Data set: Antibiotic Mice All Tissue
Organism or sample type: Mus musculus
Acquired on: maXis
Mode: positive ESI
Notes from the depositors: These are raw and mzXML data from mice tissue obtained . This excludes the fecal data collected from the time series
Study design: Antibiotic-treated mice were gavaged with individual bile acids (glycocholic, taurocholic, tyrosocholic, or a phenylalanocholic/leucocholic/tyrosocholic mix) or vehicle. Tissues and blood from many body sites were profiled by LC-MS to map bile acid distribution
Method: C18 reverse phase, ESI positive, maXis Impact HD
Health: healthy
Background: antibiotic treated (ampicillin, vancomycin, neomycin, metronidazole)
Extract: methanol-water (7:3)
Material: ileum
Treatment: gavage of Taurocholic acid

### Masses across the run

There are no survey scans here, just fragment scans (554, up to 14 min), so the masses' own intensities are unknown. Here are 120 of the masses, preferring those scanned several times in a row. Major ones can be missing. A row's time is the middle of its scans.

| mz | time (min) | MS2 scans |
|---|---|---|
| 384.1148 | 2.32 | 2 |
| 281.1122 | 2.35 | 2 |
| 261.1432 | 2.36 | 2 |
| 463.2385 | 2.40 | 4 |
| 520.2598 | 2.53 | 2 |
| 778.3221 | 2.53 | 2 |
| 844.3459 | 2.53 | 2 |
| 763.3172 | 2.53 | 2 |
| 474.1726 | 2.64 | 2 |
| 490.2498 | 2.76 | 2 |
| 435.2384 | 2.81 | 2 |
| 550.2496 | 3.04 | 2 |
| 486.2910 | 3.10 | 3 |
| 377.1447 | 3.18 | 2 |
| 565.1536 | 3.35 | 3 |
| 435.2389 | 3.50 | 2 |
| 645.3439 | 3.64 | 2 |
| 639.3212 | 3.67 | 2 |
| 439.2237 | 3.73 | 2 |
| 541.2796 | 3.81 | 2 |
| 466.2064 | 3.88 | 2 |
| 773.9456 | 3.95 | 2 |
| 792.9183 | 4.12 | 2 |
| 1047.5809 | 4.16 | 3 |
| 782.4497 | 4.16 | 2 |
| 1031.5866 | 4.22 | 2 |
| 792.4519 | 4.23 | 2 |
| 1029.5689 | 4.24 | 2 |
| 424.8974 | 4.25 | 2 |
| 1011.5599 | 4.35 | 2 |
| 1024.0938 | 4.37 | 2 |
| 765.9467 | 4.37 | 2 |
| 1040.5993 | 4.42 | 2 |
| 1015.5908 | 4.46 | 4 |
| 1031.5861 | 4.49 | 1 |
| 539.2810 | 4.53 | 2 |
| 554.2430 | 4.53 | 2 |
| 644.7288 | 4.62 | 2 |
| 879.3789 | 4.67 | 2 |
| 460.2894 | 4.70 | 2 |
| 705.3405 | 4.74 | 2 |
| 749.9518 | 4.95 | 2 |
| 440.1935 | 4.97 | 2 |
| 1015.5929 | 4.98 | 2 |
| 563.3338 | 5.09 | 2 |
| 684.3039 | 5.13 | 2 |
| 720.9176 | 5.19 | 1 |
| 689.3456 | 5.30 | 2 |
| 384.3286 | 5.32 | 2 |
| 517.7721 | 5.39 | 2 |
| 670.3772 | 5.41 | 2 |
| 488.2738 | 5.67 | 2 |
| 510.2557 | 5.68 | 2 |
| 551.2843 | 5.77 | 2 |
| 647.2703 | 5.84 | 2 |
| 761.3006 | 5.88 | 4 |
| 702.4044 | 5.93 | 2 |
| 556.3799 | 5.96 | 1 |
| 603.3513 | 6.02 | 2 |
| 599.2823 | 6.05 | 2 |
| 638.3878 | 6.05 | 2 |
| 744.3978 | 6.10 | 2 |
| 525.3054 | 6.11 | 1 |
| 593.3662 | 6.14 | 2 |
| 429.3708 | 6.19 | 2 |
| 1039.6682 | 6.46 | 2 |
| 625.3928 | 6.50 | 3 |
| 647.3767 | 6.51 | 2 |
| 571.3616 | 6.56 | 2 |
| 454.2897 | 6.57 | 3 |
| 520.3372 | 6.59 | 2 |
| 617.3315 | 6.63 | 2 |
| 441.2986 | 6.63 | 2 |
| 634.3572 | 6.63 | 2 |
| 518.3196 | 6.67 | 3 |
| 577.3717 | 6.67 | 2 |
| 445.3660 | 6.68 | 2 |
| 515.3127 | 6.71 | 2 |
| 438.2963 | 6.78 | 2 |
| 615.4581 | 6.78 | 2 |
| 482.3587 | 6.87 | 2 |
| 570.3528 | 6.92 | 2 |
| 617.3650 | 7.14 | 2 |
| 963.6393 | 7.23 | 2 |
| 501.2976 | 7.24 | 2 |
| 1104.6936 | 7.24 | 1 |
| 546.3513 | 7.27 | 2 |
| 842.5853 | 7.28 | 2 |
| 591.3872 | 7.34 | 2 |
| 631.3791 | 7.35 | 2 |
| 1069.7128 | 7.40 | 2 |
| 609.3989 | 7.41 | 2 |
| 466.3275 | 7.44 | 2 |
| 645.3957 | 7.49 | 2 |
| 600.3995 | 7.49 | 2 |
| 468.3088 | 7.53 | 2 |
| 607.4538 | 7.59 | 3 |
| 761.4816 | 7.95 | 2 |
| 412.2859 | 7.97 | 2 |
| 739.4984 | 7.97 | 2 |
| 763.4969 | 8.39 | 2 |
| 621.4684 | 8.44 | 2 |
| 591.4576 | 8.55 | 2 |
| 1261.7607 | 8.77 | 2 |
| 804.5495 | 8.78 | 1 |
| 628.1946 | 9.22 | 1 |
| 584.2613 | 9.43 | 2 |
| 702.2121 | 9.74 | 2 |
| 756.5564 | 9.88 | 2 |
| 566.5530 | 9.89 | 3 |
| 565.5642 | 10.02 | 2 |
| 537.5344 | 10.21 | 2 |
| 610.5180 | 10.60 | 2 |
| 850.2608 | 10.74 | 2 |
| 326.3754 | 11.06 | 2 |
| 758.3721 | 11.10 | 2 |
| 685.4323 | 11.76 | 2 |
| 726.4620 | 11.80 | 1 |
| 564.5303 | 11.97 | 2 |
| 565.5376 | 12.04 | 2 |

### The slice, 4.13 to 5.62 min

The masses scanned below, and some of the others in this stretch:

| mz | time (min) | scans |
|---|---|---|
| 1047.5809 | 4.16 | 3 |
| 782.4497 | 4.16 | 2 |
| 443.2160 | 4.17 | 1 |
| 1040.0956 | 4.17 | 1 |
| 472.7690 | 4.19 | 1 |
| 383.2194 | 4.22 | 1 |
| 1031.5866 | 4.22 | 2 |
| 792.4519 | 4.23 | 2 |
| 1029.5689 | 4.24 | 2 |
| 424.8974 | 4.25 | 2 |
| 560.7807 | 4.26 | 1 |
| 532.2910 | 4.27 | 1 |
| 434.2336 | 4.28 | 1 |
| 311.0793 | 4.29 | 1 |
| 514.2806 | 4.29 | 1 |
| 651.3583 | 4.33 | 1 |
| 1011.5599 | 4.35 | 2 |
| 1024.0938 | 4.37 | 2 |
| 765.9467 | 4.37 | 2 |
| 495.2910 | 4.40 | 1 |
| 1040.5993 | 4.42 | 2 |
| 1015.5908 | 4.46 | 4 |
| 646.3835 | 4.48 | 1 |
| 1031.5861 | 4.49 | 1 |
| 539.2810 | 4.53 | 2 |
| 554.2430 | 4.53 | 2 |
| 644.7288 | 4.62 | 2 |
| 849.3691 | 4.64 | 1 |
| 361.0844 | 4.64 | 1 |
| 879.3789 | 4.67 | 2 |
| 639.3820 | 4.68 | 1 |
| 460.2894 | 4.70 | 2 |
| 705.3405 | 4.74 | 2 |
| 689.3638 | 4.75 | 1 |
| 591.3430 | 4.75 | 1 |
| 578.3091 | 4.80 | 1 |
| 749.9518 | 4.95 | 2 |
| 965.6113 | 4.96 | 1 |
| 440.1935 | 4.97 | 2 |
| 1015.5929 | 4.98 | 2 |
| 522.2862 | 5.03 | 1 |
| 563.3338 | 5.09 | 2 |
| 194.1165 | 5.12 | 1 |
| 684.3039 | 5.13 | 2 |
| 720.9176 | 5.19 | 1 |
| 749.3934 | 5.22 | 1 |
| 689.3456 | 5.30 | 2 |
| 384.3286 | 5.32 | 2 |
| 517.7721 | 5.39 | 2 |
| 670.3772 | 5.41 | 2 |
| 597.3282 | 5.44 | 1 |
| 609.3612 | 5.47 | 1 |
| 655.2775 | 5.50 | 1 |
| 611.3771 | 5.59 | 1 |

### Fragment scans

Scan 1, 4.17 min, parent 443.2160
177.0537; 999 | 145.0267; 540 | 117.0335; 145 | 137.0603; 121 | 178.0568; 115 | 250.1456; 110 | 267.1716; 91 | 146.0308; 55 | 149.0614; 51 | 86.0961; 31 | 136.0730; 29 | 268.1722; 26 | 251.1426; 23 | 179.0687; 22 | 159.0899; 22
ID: Composition C24H31N2O6+; not identified further. Likely class: Cinnamic acids and derivatives.
Assigned peaks:
- m/z 117.0335 C8H5O+
- m/z 137.0603 C8H9O2+
- m/z 177.0537 C10H9O3+
- m/z 250.1456 C17H18N2+•

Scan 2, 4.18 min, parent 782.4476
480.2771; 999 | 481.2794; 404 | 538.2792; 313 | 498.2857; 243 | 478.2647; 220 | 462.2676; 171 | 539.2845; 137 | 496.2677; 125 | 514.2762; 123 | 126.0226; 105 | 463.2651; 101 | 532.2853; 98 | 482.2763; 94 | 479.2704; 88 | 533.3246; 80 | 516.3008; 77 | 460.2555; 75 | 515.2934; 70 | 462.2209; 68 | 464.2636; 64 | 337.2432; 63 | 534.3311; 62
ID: Ion formula probably C41H68NO11S+. A better scan would help confirm this.
Possible structures for C41H67NO11S [M+H]+ (probability):
- 10% CC(CCC(=O)NCCS(=O)(=O)O)C1CCC2C3C(OC4OC5OC6(C)CCC7C(C)CCC(C4C)C57OO6)CC4CC(O)CCC4(C)C3CC(O)C12C
- 10% CC(CCC(=O)NCCS(=O)(=O)O)C1CCC2C3C(O)CC4CC(OC5OC6OC7(C)CCC8C(C)CCC(C5C)C68OO7)CCC4(C)C3CC(O)C12C
- 8% CC(CCC(=O)NCCS(=O)(=O)O)C1CCC2C3C(O)C(O)C4CC(OC5OC6OC7(C)CCC8C(C)CCC(C5C)C68OO7)CCC4(C)C3CCC12C
- 72% other
Assigned peaks:
- m/z 126.0226 C2H8NO3S+
- m/z 460.2555 C19H42NO9S+
- m/z 464.2636 C25H38NO7+
- m/z 478.2647 C22H40NO10+
- m/z 482.2763 C22H44NO8S+

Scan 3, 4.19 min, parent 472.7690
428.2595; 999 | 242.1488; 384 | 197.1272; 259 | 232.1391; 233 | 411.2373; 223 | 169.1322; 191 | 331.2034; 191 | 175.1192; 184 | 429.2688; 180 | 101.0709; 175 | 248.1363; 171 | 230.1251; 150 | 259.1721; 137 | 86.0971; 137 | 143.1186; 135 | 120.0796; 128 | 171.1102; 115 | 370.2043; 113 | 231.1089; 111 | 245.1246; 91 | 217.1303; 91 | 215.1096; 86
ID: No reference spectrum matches. No formula scored well. Low-mass fragments fit 120.0796 C8H10N+, 101.0709 C4H9N2O+.

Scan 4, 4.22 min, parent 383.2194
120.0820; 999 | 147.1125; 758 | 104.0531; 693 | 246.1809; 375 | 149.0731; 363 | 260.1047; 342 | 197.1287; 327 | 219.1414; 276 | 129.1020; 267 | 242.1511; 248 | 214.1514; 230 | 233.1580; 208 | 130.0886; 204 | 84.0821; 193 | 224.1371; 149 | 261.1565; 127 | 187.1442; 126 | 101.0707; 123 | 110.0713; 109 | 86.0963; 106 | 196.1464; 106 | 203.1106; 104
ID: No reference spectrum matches. No formula scored well. Low-mass fragments fit 147.1125 C6H15N2O2+, 129.1020 C6H13N2O+, 101.0707 C4H9N2O+, 86.0963 C5H12N+.

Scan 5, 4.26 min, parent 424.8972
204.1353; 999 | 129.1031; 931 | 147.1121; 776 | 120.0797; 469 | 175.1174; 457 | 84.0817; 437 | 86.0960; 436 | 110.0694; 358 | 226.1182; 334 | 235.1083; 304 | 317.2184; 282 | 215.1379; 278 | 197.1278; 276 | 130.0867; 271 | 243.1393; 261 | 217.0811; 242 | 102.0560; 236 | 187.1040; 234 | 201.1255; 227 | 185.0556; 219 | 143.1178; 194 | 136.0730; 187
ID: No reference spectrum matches. No formula scored well. Low-mass fragments fit 147.1121 C6H15N2O2+, 143.1178 C7H15N2O+, 130.0867 C6H12NO2+, 120.0797 C8H10N+, 86.0960 C5H12N+. Commonly read as 120.0797 (phenylalanine immonium), 86.0960 (leucine or isoleucine immonium), though other structures fit.

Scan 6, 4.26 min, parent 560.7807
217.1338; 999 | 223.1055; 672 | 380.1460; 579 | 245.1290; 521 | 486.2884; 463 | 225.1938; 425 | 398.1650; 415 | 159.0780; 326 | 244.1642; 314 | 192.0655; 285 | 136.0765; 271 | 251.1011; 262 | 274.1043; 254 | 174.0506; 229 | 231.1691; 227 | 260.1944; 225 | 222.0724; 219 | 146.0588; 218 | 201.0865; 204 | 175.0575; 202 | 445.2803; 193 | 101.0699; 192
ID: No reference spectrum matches. No formula scored well. Low-mass fragments fit 101.0699 C4H9N2O+.

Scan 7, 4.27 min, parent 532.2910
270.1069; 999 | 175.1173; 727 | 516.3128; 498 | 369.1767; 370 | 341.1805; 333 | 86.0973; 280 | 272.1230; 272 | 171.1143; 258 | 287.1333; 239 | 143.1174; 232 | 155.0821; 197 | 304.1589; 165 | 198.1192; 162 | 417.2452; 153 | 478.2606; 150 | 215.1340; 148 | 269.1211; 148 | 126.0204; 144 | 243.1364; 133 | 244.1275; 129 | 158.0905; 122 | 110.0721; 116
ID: Composition C26H46NO8S+; not identified further. A better scan would help confirm this.

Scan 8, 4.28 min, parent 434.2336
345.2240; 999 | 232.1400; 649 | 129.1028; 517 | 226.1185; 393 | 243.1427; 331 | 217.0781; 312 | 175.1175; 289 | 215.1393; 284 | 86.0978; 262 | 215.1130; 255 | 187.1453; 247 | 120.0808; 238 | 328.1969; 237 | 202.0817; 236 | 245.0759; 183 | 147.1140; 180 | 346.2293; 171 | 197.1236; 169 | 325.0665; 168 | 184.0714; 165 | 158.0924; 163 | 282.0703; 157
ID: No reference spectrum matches. No formula scored well. Low-mass fragments fit 120.0808 C8H10N+. Commonly read as 120.0808 (phenylalanine immonium), though other structures fit.

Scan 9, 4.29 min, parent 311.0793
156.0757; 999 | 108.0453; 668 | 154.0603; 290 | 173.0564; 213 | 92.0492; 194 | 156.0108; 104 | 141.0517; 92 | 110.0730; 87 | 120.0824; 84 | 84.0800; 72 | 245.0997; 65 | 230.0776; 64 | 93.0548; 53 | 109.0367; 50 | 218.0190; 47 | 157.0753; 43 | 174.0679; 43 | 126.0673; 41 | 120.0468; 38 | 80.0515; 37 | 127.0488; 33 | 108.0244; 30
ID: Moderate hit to Sulfadimethoxine, COc1cc(NS(=O)(=O)c2ccc(N)cc2)nc(OC)n1; C12H14N4O4S as [M+H]+. The formula is firmer than the structure. The spectrum does not separate it from Sulfadoxine (COc1ncnc(NS(=O)(=O)c2ccc(N)cc2)c1OC). Class: Benzenoids > Benzene and substituted derivatives.
Assigned peaks:
- m/z 92.0492 C6H6N+
- m/z 154.0603 C6H8N3O2+ loss of C6H7NO2S
- m/z 156.0108 C6H6NO2S+ loss of C6H9N3O2
- m/z 156.0757 C6H10N3O2+ loss of C6H5NO2S

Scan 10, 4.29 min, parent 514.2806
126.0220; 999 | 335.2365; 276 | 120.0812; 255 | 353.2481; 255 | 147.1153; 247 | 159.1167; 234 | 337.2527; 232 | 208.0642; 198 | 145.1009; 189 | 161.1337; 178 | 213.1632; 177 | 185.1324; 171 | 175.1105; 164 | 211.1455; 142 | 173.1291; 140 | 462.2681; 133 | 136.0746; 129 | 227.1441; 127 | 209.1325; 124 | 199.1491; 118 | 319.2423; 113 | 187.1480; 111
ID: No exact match. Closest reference: taurohyocholic acid, CC(CCC(=O)NCCS(=O)(=O)O)C1CCC2C3C(O)C(O)C4CC(O)CCC4(C)C3CCC12C ([M+H-H2O]+ 498.2884), shifted by +15.9949 (+O). Ion formula C26H44NO7S+. The scaffold is a hypothesis.
Assigned peaks:
- m/z 126.0220 C2H8NO3S+
- m/z 145.1009 C11H13+
- m/z 159.1167 C12H15+
- m/z 175.1105 C12H15O+
- m/z 185.1324 C14H17+
- m/z 187.1480 C14H19+
- m/z 208.0642 C7H14NO4S+
- m/z 209.1325 C16H17+
- m/z 213.1632 C16H21+
- m/z 319.2423 C24H31+
- m/z 335.2365 C24H31O+
- m/z 337.2527 C24H33O+

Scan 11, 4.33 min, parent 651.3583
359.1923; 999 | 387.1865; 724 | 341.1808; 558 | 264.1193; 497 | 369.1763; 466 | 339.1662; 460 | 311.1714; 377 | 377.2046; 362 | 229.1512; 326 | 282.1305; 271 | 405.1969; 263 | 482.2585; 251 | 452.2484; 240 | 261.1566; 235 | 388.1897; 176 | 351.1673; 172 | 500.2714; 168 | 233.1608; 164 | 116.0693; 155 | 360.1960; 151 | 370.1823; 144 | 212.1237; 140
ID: C32H51N4O10+; most likely C32H50N4O10 as [M+H]+. No structure assigned. Likely class: Carboxylic acids and derivatives.
Possible structures for C32H50N4O10 [M+H]+ (probability):
- 18% CC(C)CC(NC(=O)C(Cc1ccccc1)NCC(=O)C(O)C(O)C(O)CO)C(=O)NC(CC(C)C)C(=O)N1CCCC1C(=O)O (in silico)
- 82% other
Assigned peaks:
- m/z 212.1237 C6H18N3O5+
- m/z 233.1608 C9H21N4O3+
- m/z 264.1193 C9H18N3O6+
- m/z 311.1714 C14H23N4O4+
- m/z 339.1662 C15H23N4O5+
- m/z 359.1923 C15H27N4O6+
- m/z 377.2046 C20H29N2O5+
- m/z 387.1865 C16H27N4O7+
- m/z 405.1969 C16H29N4O8+
- m/z 452.2484 C20H38NO10+ loss of C12H13N3
- m/z 500.2714 C24H40N2O9+•

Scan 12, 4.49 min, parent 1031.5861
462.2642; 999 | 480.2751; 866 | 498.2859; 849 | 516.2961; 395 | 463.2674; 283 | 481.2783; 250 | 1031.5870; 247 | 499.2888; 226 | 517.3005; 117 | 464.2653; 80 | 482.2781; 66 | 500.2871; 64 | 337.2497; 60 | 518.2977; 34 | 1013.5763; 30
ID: Composition C52H91N2O14S2+; not identified further. Likely class: Steroids and steroid derivatives.
Assigned peaks:
- m/z 337.2497 C16H37N2O3S+
- m/z 1031.5870 C52H91N2O14S2+ (precursor)

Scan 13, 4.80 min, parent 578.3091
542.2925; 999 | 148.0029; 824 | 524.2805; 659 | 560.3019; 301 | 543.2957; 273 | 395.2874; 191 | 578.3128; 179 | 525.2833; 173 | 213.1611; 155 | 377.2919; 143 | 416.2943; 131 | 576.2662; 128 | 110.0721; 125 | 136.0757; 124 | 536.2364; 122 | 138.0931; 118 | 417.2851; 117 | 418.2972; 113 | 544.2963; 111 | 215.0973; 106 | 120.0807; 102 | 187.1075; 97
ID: C29H49NNaO7S+; most likely C29H49NO7S as [M+Na]+. No structure assigned. Likely class: Steroids and steroid derivatives.
Possible structures for C29H49NO7S [M+Na]+ (probability):
- 14% CC(=CCCC(C)C1CCC2C3C(O)CC4CC(O)CCC4(C)C3CC(O)C12C)C(=O)NCCS(=O)(=O)O (in silico)
- 86% other
Assigned peaks:
- m/z 120.0807 C8H10N+
- m/z 136.0757 C8H10NO+
- m/z 377.2919 C23H39NO3+•
- m/z 416.2943 C24H43NNaOS+ loss of C5H6O6
- m/z 417.2851 C22H41O7+ loss of C7H8NNaS
- m/z 418.2972 C22H44NO4S+ loss of C7H5NaO3
- m/z 560.3019 C29H47NNaO6S+ loss of H2O
- m/z 578.3128 C29H49NNaO7S+ (precursor)

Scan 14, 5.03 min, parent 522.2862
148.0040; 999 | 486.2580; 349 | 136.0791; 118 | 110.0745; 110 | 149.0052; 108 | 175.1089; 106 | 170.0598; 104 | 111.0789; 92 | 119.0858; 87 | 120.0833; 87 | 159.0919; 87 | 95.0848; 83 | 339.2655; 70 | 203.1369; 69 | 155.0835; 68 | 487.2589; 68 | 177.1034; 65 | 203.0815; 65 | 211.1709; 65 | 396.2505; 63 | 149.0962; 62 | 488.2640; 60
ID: Composition C26H45NNaO6S+; not identified further. Likely class: Steroids and steroid derivatives.
Possible structures for C26H45NO6S [M+Na]+ (probability):
- 7% Taurodeoxycholic acid, CC(CCC(=O)NCCS(=O)(=O)O)C1CCC2C3CCC4CC(O)CCC4(C)C3CC(O)C12C
- 3% Taurochenodeoxycholic acid, CC(CCC(=O)NCCS(=O)(=O)O)C1CCC2C3C(O)CC4CC(O)CCC4(C)C3CCC12C
- 90% other
Assigned peaks:
- m/z 95.0848 C7H11+
- m/z 119.0858 C9H11+
- m/z 120.0833 C5H14NS+
- m/z 136.0791 C5H14NOS+
- m/z 148.0040 C2H7NNaO3S+
- m/z 149.0962 C10H13O+
- m/z 175.1089 C10H16NaO+

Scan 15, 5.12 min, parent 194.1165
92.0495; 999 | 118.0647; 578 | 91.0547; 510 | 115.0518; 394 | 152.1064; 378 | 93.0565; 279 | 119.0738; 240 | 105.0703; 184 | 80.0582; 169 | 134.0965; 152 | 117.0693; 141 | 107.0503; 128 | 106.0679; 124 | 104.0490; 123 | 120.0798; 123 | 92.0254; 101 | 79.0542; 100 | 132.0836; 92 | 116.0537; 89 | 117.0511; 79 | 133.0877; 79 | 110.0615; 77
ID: C11H16NO2+; most likely C11H15NO2 as [M+H]+. No structure assigned.
Possible structures for C11H15NO2 [M+H]+ (probability):
- 34% fusaric acid methyl ester, CCCCc1ccc(C(=O)OC)nc1
- 66% other
Assigned peaks:
- m/z 79.0542 C6H7+ loss of C5H9NO2
- m/z 91.0547 C7H7+ loss of C4H9NO2
- m/z 92.0254 C6H4O+•
- m/z 92.0495 C6H6N+ loss of C5H10O2
- m/z 93.0565 C6H7N+•
- m/z 104.0490 C7H6N+ loss of C4H10O2
- m/z 105.0703 C8H9+ loss of C3H7NO2
- m/z 117.0693 C9H9+ loss of C2H7NO2
- m/z 118.0647 C8H8N+ loss of C3H8O2
- m/z 120.0798 C8H10N+ loss of C3H6O2
- m/z 134.0965 C9H12N+ loss of C2H4O2
- m/z 152.1064 C9H14NO+ loss of C2H2O

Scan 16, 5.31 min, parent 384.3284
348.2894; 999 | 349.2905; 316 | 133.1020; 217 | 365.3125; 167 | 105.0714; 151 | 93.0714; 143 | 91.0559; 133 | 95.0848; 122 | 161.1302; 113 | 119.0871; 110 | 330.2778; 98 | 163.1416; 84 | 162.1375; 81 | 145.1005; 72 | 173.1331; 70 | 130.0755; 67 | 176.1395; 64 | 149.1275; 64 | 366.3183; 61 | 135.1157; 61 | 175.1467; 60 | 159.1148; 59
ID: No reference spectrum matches. No formula scored well. Low-mass fragments fit 149.1275 C6H17N2O2+, 145.1005 C11H13+, 135.1157 C10H15+, 95.0848 C7H11+.

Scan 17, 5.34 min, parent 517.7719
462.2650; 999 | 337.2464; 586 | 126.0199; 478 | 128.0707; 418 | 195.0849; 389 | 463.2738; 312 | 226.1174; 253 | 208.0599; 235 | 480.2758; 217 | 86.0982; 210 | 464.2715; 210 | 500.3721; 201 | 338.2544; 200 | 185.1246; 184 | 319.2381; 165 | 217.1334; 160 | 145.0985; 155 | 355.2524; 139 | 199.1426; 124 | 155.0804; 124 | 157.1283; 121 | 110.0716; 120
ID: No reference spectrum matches. No formula scored well. Low-mass fragments fit 128.0707 C6H10NO2+.

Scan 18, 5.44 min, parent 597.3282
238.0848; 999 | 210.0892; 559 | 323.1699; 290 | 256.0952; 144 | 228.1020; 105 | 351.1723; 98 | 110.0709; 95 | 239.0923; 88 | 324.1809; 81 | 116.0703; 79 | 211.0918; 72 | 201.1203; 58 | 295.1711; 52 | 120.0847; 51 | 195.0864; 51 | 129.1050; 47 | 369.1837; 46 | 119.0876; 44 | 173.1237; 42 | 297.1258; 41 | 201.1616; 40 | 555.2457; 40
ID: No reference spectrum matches. No formula scored well. Low-mass fragments fit 116.0703 C5H10NO2+, 110.0709 C5H8N3+.

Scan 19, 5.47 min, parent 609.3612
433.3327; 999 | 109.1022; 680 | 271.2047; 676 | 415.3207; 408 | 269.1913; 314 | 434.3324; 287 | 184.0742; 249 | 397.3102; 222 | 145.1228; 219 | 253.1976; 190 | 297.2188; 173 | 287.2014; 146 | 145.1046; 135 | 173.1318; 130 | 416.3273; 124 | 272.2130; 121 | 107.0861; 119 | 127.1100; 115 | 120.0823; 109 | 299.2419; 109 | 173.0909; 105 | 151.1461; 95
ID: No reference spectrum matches. No formula scored well. Low-mass fragments fit 173.1318 C13H17+, 173.0909 C7H13N2O3+, 145.1228 C8H17O2+, 107.0861 C8H11+.

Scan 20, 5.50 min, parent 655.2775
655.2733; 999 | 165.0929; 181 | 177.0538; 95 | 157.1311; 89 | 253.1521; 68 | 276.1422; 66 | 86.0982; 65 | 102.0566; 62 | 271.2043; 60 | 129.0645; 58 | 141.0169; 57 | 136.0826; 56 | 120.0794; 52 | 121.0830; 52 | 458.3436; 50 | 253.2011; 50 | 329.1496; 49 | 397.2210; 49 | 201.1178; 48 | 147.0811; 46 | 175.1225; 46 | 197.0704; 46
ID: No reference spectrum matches. No formula scored well.

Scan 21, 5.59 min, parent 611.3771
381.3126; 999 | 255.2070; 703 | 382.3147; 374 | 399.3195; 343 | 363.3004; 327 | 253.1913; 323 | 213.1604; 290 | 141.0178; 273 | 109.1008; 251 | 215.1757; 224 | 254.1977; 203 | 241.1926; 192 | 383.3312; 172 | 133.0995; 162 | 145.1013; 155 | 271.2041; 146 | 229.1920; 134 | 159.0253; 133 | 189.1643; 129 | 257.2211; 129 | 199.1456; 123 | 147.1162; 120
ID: Composition C33H55O10+; not identified further. A better scan would help confirm this.

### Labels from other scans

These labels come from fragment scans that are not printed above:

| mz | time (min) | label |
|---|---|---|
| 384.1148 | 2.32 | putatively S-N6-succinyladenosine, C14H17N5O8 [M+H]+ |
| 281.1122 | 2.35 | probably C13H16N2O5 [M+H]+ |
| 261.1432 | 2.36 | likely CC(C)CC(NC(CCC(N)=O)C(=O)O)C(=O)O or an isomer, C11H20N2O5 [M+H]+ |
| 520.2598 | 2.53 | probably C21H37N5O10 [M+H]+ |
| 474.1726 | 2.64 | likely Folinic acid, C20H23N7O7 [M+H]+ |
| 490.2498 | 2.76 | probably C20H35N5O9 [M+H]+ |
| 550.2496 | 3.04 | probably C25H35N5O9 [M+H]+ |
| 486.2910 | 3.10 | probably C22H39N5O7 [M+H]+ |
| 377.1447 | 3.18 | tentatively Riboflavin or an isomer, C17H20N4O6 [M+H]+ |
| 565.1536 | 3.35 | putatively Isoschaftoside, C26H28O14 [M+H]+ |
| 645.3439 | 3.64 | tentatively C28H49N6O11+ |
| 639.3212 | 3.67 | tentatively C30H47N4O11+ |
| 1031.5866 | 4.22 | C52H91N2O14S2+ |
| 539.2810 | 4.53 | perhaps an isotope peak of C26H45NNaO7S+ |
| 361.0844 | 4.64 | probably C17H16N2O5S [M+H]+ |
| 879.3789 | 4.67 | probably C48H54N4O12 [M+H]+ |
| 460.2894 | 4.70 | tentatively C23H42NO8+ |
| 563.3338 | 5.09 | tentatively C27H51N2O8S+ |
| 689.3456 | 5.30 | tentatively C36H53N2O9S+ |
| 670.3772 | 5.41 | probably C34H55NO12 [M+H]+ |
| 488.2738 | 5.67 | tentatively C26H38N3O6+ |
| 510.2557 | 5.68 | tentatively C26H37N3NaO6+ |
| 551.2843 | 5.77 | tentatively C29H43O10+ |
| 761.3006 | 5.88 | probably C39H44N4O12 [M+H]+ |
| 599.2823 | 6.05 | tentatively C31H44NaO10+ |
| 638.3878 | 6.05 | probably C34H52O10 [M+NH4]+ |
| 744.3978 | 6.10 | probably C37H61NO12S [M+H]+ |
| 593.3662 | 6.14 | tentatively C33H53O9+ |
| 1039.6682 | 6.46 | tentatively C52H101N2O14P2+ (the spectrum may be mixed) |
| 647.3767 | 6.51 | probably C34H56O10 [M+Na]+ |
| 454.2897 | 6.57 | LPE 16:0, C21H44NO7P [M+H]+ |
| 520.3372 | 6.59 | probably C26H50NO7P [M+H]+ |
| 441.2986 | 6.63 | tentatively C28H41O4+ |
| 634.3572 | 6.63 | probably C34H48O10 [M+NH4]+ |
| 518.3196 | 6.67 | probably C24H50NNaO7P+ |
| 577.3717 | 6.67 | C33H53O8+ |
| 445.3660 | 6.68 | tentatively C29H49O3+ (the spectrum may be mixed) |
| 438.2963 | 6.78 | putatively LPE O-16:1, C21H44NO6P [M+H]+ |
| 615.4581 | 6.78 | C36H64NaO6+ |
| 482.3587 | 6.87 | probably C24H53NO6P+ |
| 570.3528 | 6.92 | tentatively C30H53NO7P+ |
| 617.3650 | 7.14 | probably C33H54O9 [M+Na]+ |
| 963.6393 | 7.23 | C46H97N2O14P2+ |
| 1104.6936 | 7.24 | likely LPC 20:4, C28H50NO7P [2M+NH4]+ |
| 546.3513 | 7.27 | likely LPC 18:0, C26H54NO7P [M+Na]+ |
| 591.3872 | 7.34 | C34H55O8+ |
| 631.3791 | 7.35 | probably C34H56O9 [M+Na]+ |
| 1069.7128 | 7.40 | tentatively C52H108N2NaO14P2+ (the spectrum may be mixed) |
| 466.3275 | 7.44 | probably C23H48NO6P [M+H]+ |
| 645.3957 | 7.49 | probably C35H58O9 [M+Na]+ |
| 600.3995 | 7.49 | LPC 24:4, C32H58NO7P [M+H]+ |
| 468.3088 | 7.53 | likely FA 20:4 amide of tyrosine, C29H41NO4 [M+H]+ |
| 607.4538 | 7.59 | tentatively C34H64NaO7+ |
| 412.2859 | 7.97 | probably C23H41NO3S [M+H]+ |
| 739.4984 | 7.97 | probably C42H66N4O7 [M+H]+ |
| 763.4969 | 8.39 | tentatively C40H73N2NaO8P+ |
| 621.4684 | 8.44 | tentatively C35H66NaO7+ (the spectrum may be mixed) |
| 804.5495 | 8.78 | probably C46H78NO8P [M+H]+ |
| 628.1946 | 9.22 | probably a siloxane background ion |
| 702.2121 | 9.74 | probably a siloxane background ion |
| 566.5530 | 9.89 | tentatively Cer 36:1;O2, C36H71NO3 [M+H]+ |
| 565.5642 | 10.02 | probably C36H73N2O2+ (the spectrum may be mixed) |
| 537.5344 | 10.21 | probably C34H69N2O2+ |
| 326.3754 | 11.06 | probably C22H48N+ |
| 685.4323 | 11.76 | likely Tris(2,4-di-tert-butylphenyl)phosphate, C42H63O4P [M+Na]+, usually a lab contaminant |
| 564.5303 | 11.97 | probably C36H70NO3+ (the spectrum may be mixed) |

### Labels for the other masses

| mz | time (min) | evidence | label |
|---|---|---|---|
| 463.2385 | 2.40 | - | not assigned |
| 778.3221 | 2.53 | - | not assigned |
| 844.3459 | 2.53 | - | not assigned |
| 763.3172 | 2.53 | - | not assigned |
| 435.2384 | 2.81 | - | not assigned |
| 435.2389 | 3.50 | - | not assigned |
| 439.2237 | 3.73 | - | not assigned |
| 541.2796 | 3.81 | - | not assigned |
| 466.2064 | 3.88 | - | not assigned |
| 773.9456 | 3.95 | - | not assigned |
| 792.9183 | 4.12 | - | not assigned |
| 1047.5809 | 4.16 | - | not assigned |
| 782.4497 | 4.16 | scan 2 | tentatively C41H68NO11S+ |
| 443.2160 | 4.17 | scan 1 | C24H31N2O6+ |
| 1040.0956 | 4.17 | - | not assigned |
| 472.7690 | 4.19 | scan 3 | not assigned |
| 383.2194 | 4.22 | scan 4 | not assigned |
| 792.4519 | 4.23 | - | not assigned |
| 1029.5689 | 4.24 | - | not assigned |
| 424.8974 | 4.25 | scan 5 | not assigned |
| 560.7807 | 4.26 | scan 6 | not assigned |
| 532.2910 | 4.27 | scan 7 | probably C26H46NO8S+ |
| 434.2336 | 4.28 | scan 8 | not assigned |
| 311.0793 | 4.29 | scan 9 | tentatively Sulfadimethoxine or an isomer, C12H14N4O4S [M+H]+, often an added standard |
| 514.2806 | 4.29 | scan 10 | C26H44NO7S+ |
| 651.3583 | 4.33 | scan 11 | probably C32H50N4O10 [M+H]+ |
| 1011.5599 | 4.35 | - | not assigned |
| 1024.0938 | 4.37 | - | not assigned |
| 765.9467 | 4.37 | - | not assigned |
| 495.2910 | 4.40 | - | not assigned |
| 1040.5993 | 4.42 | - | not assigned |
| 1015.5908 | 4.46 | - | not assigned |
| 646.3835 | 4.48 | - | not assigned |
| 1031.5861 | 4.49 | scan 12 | C52H91N2O14S2+ |
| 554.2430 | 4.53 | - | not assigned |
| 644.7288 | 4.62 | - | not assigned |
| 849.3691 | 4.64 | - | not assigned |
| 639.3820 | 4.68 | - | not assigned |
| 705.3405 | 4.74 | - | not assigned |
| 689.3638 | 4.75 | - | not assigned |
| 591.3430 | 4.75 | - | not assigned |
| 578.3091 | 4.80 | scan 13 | probably C29H49NO7S [M+Na]+ |
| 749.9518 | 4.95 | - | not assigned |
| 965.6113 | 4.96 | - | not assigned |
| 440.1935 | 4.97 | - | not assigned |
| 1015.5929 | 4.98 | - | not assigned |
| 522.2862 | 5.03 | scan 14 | C26H45NNaO6S+ |
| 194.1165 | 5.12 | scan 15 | probably C11H15NO2 [M+H]+ |
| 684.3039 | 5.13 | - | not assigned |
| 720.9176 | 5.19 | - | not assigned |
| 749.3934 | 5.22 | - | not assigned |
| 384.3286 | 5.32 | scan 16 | not assigned |
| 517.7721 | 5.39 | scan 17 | not assigned |
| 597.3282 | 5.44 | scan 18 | not assigned |
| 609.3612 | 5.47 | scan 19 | not assigned |
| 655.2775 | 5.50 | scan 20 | not assigned |
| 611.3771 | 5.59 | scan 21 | probably C33H55O10+ |
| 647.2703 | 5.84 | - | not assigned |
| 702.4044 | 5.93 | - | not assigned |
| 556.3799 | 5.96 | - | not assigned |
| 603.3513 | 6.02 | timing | probably [M+H-H2O]+ of the molecule that gives 638.3878 (C34H52O10) |
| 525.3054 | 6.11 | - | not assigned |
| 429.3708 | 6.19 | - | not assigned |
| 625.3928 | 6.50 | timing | probably [M+H]+ of the molecule that gives 647.3767 (C34H56O10) |
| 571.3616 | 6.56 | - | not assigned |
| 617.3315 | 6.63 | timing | probably [M+H]+ of the molecule that gives 634.3572 (C34H48O10) |
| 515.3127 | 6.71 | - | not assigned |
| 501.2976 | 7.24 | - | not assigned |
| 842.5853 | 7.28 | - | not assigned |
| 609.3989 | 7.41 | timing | probably [M+H]+ of the molecule that gives 631.3791 (C34H56O9) |
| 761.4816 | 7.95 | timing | probably [M+Na]+ of the molecule that gives 739.4984 (C42H66N4O7) |
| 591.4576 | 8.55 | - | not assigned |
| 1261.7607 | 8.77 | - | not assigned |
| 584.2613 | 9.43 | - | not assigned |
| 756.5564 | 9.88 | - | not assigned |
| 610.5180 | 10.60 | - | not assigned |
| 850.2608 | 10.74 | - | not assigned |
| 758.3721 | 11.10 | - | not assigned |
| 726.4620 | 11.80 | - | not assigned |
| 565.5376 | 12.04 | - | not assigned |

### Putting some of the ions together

- At 6.05 min, 2 masses probably come from one molecule, C34H52O10: 638.3878 [M+NH4]+ and 603.3513 [M+H-H2O]+.
- At 6.51 min, 2 masses probably come from one molecule, C34H56O10: 647.3767 [M+Na]+ and 625.3928 [M+H]+.
- At 6.63 min, 2 masses probably come from one molecule, C34H48O10: 634.3572 [M+NH4]+ and 617.3315 [M+H]+.
- At 7.35 min, 2 masses probably come from one molecule, C34H56O9: 631.3791 [M+Na]+ and 609.3989 [M+H]+.
- At 7.97 min, 2 masses probably come from one molecule, C42H66N4O7: 739.4984 [M+H]+ and 761.4816 [M+Na]+.